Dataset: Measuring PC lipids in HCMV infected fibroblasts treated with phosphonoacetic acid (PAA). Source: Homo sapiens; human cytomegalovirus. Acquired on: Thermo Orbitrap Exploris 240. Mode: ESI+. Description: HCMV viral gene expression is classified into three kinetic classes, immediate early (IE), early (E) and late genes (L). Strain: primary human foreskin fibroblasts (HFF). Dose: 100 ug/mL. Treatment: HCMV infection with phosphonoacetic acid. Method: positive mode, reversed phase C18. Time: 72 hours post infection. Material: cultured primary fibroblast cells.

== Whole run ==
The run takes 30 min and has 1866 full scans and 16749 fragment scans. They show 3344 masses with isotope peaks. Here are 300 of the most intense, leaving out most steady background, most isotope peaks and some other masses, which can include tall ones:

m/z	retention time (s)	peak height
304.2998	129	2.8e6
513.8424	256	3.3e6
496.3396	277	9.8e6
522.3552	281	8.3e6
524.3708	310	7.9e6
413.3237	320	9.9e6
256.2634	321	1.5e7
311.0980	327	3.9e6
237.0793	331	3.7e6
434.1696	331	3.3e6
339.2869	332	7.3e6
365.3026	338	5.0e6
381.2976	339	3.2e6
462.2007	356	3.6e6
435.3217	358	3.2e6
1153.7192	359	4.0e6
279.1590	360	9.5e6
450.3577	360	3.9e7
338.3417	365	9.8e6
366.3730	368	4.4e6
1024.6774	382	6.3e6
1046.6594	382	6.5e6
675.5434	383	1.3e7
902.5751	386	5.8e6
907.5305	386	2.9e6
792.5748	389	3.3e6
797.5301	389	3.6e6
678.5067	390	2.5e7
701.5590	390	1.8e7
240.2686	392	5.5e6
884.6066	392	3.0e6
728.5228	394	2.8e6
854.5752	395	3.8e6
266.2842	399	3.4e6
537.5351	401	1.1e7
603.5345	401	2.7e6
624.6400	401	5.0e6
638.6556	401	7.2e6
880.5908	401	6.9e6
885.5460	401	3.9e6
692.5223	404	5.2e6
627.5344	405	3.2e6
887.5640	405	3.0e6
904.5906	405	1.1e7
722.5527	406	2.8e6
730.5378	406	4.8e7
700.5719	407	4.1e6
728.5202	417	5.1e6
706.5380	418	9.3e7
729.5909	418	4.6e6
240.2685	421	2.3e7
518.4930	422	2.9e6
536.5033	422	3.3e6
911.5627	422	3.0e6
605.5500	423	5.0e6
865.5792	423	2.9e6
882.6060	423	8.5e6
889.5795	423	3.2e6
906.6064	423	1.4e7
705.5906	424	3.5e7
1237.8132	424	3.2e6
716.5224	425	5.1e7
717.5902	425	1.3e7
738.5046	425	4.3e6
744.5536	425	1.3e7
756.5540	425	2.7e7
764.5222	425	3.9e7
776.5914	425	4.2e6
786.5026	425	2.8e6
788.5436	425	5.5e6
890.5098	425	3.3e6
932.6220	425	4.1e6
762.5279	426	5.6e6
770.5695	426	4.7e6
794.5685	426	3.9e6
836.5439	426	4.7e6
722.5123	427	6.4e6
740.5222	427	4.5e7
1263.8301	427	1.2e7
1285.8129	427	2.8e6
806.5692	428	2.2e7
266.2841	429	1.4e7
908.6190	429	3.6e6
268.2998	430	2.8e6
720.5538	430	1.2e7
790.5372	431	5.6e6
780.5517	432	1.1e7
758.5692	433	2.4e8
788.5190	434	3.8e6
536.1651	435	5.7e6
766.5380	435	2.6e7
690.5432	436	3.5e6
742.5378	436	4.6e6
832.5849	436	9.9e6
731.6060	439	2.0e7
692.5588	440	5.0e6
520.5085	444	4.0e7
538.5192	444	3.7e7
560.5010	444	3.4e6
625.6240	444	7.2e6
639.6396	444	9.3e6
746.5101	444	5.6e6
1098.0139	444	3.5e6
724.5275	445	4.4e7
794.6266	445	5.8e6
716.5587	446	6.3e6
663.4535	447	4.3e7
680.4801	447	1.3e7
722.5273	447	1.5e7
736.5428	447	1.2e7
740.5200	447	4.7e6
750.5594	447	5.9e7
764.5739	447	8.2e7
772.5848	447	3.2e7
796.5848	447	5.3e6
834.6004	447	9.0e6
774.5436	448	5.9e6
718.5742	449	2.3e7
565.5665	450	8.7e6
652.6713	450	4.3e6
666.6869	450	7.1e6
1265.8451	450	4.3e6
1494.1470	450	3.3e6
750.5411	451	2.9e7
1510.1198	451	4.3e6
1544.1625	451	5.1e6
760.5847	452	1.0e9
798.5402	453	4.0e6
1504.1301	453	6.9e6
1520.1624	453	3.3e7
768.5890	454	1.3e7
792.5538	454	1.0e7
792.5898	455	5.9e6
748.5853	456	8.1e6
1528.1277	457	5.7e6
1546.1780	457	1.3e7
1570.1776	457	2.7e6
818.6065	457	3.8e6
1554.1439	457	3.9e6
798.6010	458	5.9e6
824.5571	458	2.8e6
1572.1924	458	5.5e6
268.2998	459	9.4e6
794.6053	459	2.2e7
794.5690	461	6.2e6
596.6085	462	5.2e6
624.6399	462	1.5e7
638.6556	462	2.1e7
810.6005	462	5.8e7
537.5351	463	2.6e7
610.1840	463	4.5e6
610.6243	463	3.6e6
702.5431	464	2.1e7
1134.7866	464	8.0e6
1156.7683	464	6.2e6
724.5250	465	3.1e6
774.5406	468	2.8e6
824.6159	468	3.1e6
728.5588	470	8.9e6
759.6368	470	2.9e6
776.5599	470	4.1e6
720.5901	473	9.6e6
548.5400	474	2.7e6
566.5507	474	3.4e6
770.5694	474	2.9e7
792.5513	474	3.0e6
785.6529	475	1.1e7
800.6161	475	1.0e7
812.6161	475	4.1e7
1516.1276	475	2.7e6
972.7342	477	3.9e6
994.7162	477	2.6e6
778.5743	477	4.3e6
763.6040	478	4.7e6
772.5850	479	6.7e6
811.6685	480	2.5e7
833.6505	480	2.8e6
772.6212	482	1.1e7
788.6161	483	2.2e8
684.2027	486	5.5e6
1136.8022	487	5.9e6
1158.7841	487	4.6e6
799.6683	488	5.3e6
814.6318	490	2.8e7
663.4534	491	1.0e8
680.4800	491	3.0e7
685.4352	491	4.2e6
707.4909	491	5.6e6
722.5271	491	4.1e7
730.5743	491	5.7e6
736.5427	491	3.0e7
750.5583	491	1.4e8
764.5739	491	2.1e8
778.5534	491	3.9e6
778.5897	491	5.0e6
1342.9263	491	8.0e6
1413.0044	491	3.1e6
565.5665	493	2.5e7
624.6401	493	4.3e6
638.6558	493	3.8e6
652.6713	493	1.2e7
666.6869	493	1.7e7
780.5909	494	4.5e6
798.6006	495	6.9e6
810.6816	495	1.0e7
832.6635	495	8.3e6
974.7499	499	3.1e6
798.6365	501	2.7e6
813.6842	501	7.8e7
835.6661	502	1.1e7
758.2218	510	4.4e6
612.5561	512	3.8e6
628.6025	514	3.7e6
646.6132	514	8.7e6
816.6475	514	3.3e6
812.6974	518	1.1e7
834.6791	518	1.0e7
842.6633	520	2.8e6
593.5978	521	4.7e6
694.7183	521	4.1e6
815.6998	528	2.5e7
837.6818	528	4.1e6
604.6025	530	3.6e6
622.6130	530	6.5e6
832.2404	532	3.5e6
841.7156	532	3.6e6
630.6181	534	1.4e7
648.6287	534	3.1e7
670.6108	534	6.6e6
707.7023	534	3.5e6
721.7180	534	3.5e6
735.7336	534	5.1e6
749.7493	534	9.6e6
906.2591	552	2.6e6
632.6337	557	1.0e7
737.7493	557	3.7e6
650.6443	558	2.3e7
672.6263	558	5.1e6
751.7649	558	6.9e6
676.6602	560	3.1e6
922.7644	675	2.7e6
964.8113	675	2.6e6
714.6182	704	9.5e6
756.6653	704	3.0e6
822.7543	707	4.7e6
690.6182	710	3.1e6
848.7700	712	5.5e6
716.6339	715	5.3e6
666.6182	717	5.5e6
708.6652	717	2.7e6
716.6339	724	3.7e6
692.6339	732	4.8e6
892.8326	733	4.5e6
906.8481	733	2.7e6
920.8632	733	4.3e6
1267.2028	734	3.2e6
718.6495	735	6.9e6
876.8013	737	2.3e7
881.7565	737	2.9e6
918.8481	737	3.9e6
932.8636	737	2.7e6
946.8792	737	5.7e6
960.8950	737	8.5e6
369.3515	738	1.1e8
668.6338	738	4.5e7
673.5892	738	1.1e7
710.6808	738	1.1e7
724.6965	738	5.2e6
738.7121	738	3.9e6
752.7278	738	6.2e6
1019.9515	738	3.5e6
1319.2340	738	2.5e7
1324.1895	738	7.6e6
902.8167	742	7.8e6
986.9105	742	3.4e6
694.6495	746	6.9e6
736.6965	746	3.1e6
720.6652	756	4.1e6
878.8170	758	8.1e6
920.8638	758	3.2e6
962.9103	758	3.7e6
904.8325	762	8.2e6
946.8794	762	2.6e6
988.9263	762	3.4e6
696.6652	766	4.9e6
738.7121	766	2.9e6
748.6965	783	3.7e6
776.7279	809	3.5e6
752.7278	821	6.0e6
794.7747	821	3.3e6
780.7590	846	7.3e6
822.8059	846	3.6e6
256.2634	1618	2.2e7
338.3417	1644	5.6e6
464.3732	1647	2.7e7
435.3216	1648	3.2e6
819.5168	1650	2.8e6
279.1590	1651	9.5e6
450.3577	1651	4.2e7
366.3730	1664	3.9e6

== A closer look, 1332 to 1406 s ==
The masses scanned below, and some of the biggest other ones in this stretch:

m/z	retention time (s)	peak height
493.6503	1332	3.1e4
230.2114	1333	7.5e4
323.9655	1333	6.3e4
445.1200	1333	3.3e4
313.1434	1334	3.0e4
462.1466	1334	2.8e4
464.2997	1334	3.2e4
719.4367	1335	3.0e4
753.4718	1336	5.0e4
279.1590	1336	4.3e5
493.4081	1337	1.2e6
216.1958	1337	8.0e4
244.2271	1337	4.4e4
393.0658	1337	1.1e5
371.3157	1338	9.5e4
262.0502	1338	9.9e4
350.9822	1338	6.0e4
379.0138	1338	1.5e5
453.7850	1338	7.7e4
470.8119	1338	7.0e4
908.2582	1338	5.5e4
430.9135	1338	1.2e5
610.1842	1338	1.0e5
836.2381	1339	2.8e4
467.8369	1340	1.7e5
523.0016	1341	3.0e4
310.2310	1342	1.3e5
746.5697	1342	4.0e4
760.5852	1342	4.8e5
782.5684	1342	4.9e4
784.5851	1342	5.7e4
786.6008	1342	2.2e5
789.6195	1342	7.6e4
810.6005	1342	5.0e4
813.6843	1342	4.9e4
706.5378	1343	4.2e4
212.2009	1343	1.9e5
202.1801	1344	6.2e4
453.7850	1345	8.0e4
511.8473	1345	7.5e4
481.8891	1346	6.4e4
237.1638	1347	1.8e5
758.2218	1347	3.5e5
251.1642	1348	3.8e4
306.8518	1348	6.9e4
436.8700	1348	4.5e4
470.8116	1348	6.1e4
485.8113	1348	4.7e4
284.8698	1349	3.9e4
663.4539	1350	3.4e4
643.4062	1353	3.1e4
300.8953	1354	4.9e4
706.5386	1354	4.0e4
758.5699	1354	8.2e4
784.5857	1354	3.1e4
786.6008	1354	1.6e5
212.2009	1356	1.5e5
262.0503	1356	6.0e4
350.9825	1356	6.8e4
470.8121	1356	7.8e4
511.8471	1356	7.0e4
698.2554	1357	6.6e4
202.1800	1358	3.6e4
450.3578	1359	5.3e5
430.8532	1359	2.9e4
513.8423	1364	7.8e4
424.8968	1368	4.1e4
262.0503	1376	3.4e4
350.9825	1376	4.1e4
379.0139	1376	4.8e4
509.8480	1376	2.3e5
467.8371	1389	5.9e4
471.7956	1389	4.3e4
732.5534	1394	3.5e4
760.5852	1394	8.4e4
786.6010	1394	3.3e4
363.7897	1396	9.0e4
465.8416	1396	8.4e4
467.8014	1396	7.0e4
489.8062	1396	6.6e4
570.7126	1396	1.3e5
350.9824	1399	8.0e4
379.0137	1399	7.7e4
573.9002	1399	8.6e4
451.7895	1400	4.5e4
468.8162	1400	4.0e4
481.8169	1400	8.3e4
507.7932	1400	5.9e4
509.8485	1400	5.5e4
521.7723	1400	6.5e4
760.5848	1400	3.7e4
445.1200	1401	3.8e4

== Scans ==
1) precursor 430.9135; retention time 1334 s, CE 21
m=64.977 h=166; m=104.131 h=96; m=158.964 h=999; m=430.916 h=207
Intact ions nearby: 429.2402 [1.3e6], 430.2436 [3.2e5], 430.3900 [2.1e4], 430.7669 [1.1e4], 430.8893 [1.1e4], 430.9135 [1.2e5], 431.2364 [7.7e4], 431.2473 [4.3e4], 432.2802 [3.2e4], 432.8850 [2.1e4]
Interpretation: Likely salt cluster ion. This scan alone may not settle the call. Estimated probability 0.78. The spectrum may be mixed.

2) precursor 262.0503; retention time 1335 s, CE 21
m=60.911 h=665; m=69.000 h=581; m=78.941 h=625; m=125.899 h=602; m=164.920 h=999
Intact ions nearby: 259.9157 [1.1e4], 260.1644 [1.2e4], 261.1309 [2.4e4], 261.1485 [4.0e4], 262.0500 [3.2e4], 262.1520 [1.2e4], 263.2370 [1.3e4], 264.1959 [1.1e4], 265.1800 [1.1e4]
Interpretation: Likely inorganic or metal-containing ion. Estimated probability 0.65.

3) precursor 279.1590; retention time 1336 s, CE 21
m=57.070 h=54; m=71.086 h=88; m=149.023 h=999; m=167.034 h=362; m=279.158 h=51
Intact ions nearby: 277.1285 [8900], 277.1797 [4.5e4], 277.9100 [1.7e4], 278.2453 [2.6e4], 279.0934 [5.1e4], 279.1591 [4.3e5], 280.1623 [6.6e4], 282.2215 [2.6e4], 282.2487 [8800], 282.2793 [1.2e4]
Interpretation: [M+H]+ of C16H22O4; best candidate, uncertain: MEHP, CCCCC(CC)COC(=O)c1ccccc1C(=O)O. Estimated probability 0.67. Class: Benzene and substituted derivatives.
Ranked candidates for C16H22O4 [M+H]+:
- MEHP, CCCCC(CC)COC(=O)c1ccccc1C(=O)O, p=67%
- Octyl hydrogen phthalate, CCCCCCCCOC(=O)c1ccccc1C(=O)O, p=4%
- other, p=29%
Fragment ions:
- 57.070 C4H9+
- 71.086 C5H11+
- 149.023 C8H5O3+
- 167.034 C8H7O4+
- 279.158 precursor

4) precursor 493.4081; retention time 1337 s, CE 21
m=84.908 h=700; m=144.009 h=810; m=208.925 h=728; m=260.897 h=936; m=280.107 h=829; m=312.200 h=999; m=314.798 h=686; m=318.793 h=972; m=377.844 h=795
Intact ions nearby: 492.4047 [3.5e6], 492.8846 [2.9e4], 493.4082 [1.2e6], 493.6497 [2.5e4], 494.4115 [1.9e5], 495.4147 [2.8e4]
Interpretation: Ion formula probably C30H54NO4+. The selected precursor is its M+1 isotope peak.

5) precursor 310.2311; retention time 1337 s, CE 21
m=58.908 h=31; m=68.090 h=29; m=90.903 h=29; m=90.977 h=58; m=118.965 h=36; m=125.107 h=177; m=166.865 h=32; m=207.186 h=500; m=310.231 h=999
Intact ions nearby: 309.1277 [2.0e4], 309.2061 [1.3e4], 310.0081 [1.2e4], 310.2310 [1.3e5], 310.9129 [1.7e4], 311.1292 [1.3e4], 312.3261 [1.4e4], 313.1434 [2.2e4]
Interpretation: Ion formula probably C17H32N3S+. Estimated probability 0.56.
Ranked candidates for C17H31N3S [M+H]+:
- N,N'-dicyclohexylthiomorpholine-4-carboximidamide, C1CCC(N=C(NC2CCCCC2)N2CCSCC2)CC1, p=46%
- other, p=54%
Fragment ions:
- 125.107 C7H13N2+
- 207.186 C13H23N2+
- 310.231 precursor

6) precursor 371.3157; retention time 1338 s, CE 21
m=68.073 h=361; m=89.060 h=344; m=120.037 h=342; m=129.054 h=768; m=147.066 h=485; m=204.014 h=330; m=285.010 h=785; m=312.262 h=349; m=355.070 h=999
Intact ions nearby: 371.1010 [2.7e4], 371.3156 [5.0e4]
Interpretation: Likely siloxane background ion. This scan alone may not settle the call. Estimated probability 0.93.

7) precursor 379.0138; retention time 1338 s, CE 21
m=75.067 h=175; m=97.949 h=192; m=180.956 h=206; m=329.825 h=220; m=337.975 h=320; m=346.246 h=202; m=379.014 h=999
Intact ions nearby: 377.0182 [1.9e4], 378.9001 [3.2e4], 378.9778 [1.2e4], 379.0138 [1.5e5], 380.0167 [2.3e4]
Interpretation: Likely inorganic or metal-containing ion. Estimated probability 0.65.

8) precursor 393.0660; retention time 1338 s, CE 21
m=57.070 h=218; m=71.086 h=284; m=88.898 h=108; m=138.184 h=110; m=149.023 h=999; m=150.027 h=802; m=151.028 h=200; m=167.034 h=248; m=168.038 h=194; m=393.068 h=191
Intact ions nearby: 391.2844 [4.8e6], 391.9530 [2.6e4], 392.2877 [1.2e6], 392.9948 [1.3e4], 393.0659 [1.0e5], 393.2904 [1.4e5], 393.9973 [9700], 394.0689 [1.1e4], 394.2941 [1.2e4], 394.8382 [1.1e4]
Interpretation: Unknown. The spectrum may be mixed.

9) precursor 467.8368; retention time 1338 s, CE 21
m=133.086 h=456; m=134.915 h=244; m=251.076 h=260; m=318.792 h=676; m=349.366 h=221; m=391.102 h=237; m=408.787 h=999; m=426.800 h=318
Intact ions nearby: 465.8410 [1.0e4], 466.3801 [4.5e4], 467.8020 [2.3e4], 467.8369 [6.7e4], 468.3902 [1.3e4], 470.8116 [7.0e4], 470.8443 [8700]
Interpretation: Likely inorganic or metal-containing ion. Estimated probability 0.80.

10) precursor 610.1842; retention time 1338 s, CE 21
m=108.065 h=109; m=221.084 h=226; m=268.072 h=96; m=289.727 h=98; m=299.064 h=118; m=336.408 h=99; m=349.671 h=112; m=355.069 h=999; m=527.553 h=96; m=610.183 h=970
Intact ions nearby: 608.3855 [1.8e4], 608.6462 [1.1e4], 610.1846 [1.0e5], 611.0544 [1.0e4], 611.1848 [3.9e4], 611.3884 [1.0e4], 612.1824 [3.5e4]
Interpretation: Likely siloxane background ion. This scan alone may not settle the call. Estimated probability 0.93.

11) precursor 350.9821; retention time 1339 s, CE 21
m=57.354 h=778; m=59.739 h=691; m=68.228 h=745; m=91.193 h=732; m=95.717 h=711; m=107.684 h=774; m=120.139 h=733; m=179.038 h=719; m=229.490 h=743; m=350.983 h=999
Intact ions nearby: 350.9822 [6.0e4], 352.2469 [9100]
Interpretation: Likely inorganic or metal-containing ion. This scan alone may not settle the call. Estimated probability 0.78.

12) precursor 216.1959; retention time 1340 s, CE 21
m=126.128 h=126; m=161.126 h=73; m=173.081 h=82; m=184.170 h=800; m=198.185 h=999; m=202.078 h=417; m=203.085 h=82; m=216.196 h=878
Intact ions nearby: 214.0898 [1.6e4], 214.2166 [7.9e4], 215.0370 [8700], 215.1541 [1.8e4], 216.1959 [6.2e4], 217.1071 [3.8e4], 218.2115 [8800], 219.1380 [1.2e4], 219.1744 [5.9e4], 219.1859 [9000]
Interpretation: Ion formula C12H26NO2+; adduct and structure open. Estimated probability 0.98.
Fragment ions:
- 126.128 C8H16N+
- 184.170 C11H22NO+
- 198.185 C12H24NO+
- 216.196 precursor

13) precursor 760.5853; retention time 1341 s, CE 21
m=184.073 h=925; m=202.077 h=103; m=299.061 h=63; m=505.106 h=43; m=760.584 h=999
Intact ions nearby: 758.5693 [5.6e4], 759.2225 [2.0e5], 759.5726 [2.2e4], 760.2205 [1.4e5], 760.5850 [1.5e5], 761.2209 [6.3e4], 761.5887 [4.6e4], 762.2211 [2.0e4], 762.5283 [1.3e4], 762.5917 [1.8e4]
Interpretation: Likely formula C42H82NO8P ([M+H]+, ion C42H83NO8P+). Estimated probability 0.94. Class: Glycerophospholipids.
Fragment ions:
- 184.073 C5H15NO4P+
- 760.584 precursor

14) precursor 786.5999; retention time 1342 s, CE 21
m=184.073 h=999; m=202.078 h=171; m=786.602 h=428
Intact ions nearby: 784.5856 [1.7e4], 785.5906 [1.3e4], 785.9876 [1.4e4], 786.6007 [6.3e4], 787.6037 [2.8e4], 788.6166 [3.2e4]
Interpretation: [M+H]+ of PC 36:2, C44H84NO8P (rule-based lipid annotation).
Fragment ions:
- 184.073 C5H15NO4P+
- 786.602 precursor

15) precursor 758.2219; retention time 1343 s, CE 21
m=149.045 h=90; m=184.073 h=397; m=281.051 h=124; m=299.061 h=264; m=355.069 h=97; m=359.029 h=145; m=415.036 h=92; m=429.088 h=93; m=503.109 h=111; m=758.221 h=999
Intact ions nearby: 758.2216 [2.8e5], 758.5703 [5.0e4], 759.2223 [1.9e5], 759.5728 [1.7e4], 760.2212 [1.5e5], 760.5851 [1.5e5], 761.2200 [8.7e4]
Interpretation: No annotation.

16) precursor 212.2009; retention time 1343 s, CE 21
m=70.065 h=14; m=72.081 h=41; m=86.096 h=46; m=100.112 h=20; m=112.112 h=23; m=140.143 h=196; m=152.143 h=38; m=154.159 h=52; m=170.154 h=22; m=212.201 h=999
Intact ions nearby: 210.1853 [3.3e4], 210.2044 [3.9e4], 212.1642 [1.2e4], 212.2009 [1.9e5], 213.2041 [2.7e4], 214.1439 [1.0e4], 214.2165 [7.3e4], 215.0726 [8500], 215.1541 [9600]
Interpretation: Ion formula C13H26NO+; adduct and structure open. Estimated probability 0.99.
Fragment ions:
- 70.065 C4H8N+
- 72.081 C4H10N+
- 86.096 C5H12N+
- 100.112 C6H14N+
- 112.112 C7H14N+
- 140.143 C9H18N+
- 152.143 C10H18N+
- 154.159 C10H20N+
- 170.154 C10H20NO+
- 212.201 precursor

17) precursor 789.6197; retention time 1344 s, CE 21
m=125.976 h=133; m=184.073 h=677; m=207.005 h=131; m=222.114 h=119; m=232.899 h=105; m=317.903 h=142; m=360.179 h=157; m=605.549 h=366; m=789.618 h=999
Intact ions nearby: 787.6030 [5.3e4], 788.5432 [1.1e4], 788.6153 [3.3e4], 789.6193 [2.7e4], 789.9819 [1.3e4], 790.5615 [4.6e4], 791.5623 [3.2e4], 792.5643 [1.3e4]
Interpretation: Likely the lipid PC 36:1 (C44H86NO8P, [M+H]+). The selected precursor is its M+1 isotope peak. Estimated probability 0.82.

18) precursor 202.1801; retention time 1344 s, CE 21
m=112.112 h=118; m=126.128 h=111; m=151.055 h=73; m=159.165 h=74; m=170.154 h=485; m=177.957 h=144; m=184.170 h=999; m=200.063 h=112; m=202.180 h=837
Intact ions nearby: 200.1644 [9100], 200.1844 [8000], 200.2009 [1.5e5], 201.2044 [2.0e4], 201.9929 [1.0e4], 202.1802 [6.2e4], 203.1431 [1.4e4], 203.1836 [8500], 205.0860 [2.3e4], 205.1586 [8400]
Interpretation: Likely formula C11H23NO2 ([M+H]+, ion C11H24NO2+). Estimated probability 0.96.
Ranked candidates for C11H23NO2 [M+H]+:
- 11-aminoundecanoicacid, NCCCCCCCCCCC(=O)O, p=11%
- other, p=89%
Fragment ions:
- 112.112 C7H14N+
- 126.128 C8H16N+
- 170.154 C10H20NO+
- 184.170 C11H22NO+
- 202.180 precursor

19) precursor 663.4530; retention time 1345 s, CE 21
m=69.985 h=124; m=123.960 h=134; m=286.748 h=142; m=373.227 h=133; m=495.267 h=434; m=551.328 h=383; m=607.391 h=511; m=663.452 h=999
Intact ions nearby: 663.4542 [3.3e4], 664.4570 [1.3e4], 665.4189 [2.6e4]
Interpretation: [M+H]+ of C42H63O4P: Tris(2,4-di-tert-butylphenyl)phosphate, CC(C)(C)c1ccc(OP(=O)(Oc2ccc(C(C)(C)C)cc2C(C)(C)C)Oc2ccc(C(C)(C)C)cc2C(C)(C)C)c(C(C)(C)C)c1, or an isomer much like it. Estimated probability 0.90. Class: Organic phosphoric acids and derivatives.
Ranked candidates for C42H63O4P [M+H]+:
- Tris(2,4-di-tert-butylphenyl)phosphate, CC(C)(C)c1ccc(OP(=O)(Oc2ccc(C(C)(C)C)cc2C(C)(C)C)Oc2ccc(C(C)(C)C)cc2C(C)(C)C)c(C(C)(C)C)c1, p=45%
- other, p=55%
Fragment ions:
- 495.267 C30H40O4P+
- 551.328 C34H48O4P+
- 607.391 C38H56O4P+
- 663.452 precursor

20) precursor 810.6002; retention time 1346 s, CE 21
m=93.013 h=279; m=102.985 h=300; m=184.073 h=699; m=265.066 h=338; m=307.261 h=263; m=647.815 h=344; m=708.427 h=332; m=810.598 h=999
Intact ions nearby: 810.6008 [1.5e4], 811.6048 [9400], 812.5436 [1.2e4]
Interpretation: Fragments are those of a phosphatidylcholine. Mass fits PC 38:4, C46H84NO8P, as [M+H]+.
Fragment ions:
- 184.073 C5H15NO4P+
- 810.598 precursor

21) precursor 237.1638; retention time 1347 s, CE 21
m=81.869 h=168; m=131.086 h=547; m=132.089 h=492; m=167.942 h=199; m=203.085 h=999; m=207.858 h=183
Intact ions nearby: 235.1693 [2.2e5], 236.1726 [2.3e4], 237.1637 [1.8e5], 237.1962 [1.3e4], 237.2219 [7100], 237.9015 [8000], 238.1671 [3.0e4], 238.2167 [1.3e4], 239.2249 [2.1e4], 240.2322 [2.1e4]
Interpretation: Ion formula C18H21+; adduct and structure open. This scan alone may not settle the call. Some main peaks are unassigned, so the spectrum may be mixed.

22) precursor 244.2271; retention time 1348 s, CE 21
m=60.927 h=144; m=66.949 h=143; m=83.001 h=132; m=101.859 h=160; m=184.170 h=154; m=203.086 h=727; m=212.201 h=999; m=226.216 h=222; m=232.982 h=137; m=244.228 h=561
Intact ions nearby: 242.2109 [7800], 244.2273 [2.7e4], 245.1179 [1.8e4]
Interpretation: Ion formula probably C14H30NO2+.

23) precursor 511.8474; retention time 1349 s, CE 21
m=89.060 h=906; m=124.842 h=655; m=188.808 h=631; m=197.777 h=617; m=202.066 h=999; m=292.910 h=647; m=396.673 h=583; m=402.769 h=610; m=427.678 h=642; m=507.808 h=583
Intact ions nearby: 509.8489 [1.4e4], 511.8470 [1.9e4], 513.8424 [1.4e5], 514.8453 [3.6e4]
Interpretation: Likely inorganic or metal-containing ion. Estimated probability 0.65.

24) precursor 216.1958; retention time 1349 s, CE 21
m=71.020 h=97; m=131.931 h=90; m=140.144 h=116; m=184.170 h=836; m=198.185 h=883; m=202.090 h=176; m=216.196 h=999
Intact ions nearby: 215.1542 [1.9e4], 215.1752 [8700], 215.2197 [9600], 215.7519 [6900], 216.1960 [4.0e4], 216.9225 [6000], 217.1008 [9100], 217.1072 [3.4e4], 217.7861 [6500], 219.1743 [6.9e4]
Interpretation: Likely formula C12H25NO2 ([M+H]+, ion C12H26NO2+). Estimated probability 0.88.
Fragment ions:
- 140.144 C9H18N+
- 184.170 C11H22NO+
- 198.185 C12H24NO+
- 216.196 precursor

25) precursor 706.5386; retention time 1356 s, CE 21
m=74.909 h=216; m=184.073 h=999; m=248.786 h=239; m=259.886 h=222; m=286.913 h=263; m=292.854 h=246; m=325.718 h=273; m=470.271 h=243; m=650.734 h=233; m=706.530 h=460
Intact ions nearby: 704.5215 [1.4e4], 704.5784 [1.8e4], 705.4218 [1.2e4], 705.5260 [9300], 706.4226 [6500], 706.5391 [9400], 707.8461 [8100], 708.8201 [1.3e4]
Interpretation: Level 3: PC 30:0 | C38H76NO8P | [M+H]+.
Fragment ions:
- 184.073 C5H15NO4P+
- 706.530 precursor

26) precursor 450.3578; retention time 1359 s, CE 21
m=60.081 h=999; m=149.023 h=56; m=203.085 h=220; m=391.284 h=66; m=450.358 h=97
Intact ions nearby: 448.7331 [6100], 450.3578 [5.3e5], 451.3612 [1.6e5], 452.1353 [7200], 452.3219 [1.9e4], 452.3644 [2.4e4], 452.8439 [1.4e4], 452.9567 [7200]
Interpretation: Ion formula C27H48NO4+; adduct and structure open. Estimated probability 0.97.
Fragment ions:
- 60.081 C3H10N+
- 149.023 C8H5O3+
- 391.284 C24H39O4+
- 450.358 precursor

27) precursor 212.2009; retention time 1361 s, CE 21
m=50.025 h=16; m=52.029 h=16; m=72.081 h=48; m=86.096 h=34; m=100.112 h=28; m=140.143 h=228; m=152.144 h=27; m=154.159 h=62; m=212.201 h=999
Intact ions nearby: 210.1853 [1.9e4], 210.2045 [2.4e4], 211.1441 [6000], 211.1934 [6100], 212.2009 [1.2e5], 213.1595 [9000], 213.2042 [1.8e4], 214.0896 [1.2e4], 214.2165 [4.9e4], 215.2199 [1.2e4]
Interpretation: Ion formula C13H26NO+; adduct and structure open. Estimated probability 0.99.
Fragment ions:
- 72.081 C4H10N+
- 86.096 C5H12N+
- 100.112 C6H14N+
- 140.143 C9H18N+
- 152.144 C10H18N+
- 154.159 C10H20N+
- 212.201 precursor

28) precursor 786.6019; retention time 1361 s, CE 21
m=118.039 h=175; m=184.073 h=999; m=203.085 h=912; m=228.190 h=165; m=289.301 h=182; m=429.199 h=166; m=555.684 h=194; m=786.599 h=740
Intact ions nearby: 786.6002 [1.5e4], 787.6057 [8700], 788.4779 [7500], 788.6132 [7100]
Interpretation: Level 3: PC 36:2 | C44H84NO8P | [M+H]+.
Fragment ions:
- 184.073 C5H15NO4P+
- 203.085 C16H11+
- 786.599 precursor

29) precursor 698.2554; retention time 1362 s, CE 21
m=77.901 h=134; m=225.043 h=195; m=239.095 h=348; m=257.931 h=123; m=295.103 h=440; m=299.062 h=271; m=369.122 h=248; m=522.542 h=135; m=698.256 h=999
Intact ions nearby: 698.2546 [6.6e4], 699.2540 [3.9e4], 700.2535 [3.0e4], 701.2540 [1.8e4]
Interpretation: Likely siloxane background ion. This scan alone may not settle the call. Estimated probability 0.93.

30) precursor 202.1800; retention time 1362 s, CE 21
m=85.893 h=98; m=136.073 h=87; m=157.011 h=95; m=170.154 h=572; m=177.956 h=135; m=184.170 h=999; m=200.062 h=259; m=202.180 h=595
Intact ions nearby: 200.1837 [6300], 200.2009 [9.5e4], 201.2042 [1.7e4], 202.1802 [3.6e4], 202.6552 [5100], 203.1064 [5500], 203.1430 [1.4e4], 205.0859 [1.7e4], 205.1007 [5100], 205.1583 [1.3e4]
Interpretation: Ion formula C11H24NO2+; adduct and structure open. This scan alone may not settle the call. Estimated probability 0.98.
Ranked candidates for C11H23NO2 [M+H]+:
- 11-aminoundecanoicacid, NCCCCCCCCCCC(=O)O, p=17%
- other, p=83%
Fragment ions:
- 170.154 C10H20NO+
- 184.170 C11H22NO+
- 202.180 precursor

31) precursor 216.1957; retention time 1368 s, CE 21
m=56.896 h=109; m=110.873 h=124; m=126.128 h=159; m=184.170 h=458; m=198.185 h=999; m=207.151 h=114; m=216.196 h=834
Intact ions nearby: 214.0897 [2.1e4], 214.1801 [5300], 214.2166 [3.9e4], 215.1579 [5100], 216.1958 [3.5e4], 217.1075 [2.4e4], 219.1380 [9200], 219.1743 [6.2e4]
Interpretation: Likely formula C12H25NO2 ([M+H]+, ion C12H26NO2+). Estimated probability 0.89.
Fragment ions:
- 126.128 C8H16N+
- 184.170 C11H22NO+
- 198.185 C12H24NO+
- 216.196 precursor

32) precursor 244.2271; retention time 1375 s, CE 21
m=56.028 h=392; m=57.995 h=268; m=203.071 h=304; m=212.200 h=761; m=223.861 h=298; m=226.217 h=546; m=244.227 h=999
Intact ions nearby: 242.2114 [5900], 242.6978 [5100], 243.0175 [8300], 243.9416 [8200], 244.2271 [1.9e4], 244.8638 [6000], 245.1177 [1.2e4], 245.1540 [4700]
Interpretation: Ion formula C14H30NO2+; adduct and structure open. Estimated probability 0.92.
Fragment ions:
- 212.200 C13H26NO+
- 226.217 C14H28NO+
- 244.227 precursor

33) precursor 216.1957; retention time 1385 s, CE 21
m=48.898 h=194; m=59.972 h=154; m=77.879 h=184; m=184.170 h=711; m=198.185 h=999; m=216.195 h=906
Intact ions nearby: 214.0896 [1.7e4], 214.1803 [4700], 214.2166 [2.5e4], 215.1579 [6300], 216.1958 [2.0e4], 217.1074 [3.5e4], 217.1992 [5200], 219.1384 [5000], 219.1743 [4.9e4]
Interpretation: Ion formula C12H26NO2+; adduct and structure open. Estimated probability 0.98.
Fragment ions:
- 184.170 C11H22NO+
- 198.185 C12H24NO+
- 216.195 precursor

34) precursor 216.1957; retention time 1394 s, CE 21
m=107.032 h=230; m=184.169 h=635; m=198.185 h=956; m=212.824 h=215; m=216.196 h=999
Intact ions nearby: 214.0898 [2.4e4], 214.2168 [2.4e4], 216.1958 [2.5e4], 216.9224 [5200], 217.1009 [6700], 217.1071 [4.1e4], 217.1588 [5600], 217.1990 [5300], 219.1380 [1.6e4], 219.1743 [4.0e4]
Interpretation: Ion formula C12H26NO2+; adduct and structure open. Estimated probability 0.99.
Fragment ions:
- 184.169 C11H22NO+
- 198.185 C12H24NO+
- 216.196 precursor

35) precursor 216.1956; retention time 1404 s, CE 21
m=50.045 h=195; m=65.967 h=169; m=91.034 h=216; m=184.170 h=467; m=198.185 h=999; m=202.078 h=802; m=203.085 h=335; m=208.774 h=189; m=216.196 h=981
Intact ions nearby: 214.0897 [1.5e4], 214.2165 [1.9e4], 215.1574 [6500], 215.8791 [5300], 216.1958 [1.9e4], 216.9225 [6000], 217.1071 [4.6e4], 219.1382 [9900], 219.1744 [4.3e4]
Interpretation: Ion formula C12H26NO2+; adduct and structure open.

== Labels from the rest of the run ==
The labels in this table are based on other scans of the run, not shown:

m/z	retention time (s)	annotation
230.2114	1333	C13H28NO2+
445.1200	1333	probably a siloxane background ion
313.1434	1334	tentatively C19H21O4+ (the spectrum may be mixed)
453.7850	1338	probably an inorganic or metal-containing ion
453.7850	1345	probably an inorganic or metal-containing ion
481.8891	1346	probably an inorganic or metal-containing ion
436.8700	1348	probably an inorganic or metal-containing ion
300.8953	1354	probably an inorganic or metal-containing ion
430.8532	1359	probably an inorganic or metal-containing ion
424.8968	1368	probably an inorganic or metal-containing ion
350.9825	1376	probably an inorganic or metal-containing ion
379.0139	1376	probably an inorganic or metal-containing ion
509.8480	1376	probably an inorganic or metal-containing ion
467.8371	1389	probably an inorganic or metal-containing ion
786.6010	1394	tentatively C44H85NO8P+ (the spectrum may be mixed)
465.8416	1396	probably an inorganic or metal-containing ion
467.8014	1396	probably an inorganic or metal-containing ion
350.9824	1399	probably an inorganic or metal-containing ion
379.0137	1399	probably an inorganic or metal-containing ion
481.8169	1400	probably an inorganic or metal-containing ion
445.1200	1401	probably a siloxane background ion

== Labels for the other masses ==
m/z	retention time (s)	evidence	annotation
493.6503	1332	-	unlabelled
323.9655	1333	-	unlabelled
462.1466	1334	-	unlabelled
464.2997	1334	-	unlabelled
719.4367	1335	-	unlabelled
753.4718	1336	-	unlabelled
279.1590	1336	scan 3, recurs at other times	tentatively MEHP, C16H22O4 [M+H]+, usually a lab contaminant (perhaps background, or a peak's tail)
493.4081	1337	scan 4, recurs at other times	perhaps an isotope peak of C30H54NO4+ (perhaps background, or a peak's tail)
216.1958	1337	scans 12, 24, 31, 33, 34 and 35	probably C12H25NO2 [M+H]+
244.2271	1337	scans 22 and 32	tentatively C14H30NO2+
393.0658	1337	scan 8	unlabelled
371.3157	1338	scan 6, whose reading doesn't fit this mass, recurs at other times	unlabelled (perhaps background, or a peak's tail)
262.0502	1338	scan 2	probably an inorganic or metal-containing ion
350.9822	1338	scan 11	probably an inorganic or metal-containing ion
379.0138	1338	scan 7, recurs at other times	probably an inorganic or metal-containing ion (perhaps background, or a peak's tail)
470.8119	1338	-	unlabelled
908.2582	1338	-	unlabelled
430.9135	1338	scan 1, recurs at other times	probably a salt cluster ion (perhaps background, or a peak's tail)
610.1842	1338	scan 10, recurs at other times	probably a siloxane background ion (perhaps background, or a peak's tail)
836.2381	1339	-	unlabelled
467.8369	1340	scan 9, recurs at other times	probably an inorganic or metal-containing ion (perhaps background, or a peak's tail)
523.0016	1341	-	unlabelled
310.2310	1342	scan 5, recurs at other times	tentatively C17H32N3S+ (perhaps background, or a peak's tail)
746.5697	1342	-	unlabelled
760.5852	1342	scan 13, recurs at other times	probably C42H82NO8P [M+H]+ (perhaps background, or a peak's tail)
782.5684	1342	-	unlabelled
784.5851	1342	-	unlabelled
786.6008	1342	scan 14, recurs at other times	PC 36:2, C44H84NO8P [M+H]+ (perhaps background, or a peak's tail)
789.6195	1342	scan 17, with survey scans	probably an isotope peak of 788.6165
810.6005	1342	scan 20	PC 38:4, C46H84NO8P [M+H]+
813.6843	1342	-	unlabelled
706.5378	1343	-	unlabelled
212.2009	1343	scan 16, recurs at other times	C13H26NO+ (perhaps background, or a peak's tail)
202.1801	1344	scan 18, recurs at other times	probably C11H23NO2 [M+H]+ (perhaps background, or a peak's tail)
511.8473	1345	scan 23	probably an inorganic or metal-containing ion
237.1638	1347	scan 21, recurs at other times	probably C18H21+ (the spectrum may be mixed) (perhaps background, or a peak's tail)
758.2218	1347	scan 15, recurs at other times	unlabelled (perhaps background, or a peak's tail)
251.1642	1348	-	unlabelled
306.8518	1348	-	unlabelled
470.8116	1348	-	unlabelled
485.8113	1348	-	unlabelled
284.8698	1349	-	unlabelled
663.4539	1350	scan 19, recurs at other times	Tris(2,4-di-tert-butylphenyl)phosphate or an isomer, C42H63O4P [M+H]+, usually a lab contaminant (perhaps background, or a peak's tail)
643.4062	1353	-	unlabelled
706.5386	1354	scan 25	PC 30:0, C38H76NO8P [M+H]+
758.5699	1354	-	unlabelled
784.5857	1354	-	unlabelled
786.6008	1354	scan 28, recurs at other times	PC 36:2, C44H84NO8P [M+H]+ (perhaps background, or a peak's tail)
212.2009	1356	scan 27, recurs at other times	C13H26NO+ (perhaps background, or a peak's tail)
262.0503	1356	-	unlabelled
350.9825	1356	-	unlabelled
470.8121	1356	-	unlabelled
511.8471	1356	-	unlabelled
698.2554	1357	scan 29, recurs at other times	probably a siloxane background ion (perhaps background, or a peak's tail)
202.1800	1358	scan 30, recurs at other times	probably C11H24NO2+ (perhaps background, or a peak's tail)
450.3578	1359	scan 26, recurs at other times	C27H48NO4+ (perhaps background, or a peak's tail)
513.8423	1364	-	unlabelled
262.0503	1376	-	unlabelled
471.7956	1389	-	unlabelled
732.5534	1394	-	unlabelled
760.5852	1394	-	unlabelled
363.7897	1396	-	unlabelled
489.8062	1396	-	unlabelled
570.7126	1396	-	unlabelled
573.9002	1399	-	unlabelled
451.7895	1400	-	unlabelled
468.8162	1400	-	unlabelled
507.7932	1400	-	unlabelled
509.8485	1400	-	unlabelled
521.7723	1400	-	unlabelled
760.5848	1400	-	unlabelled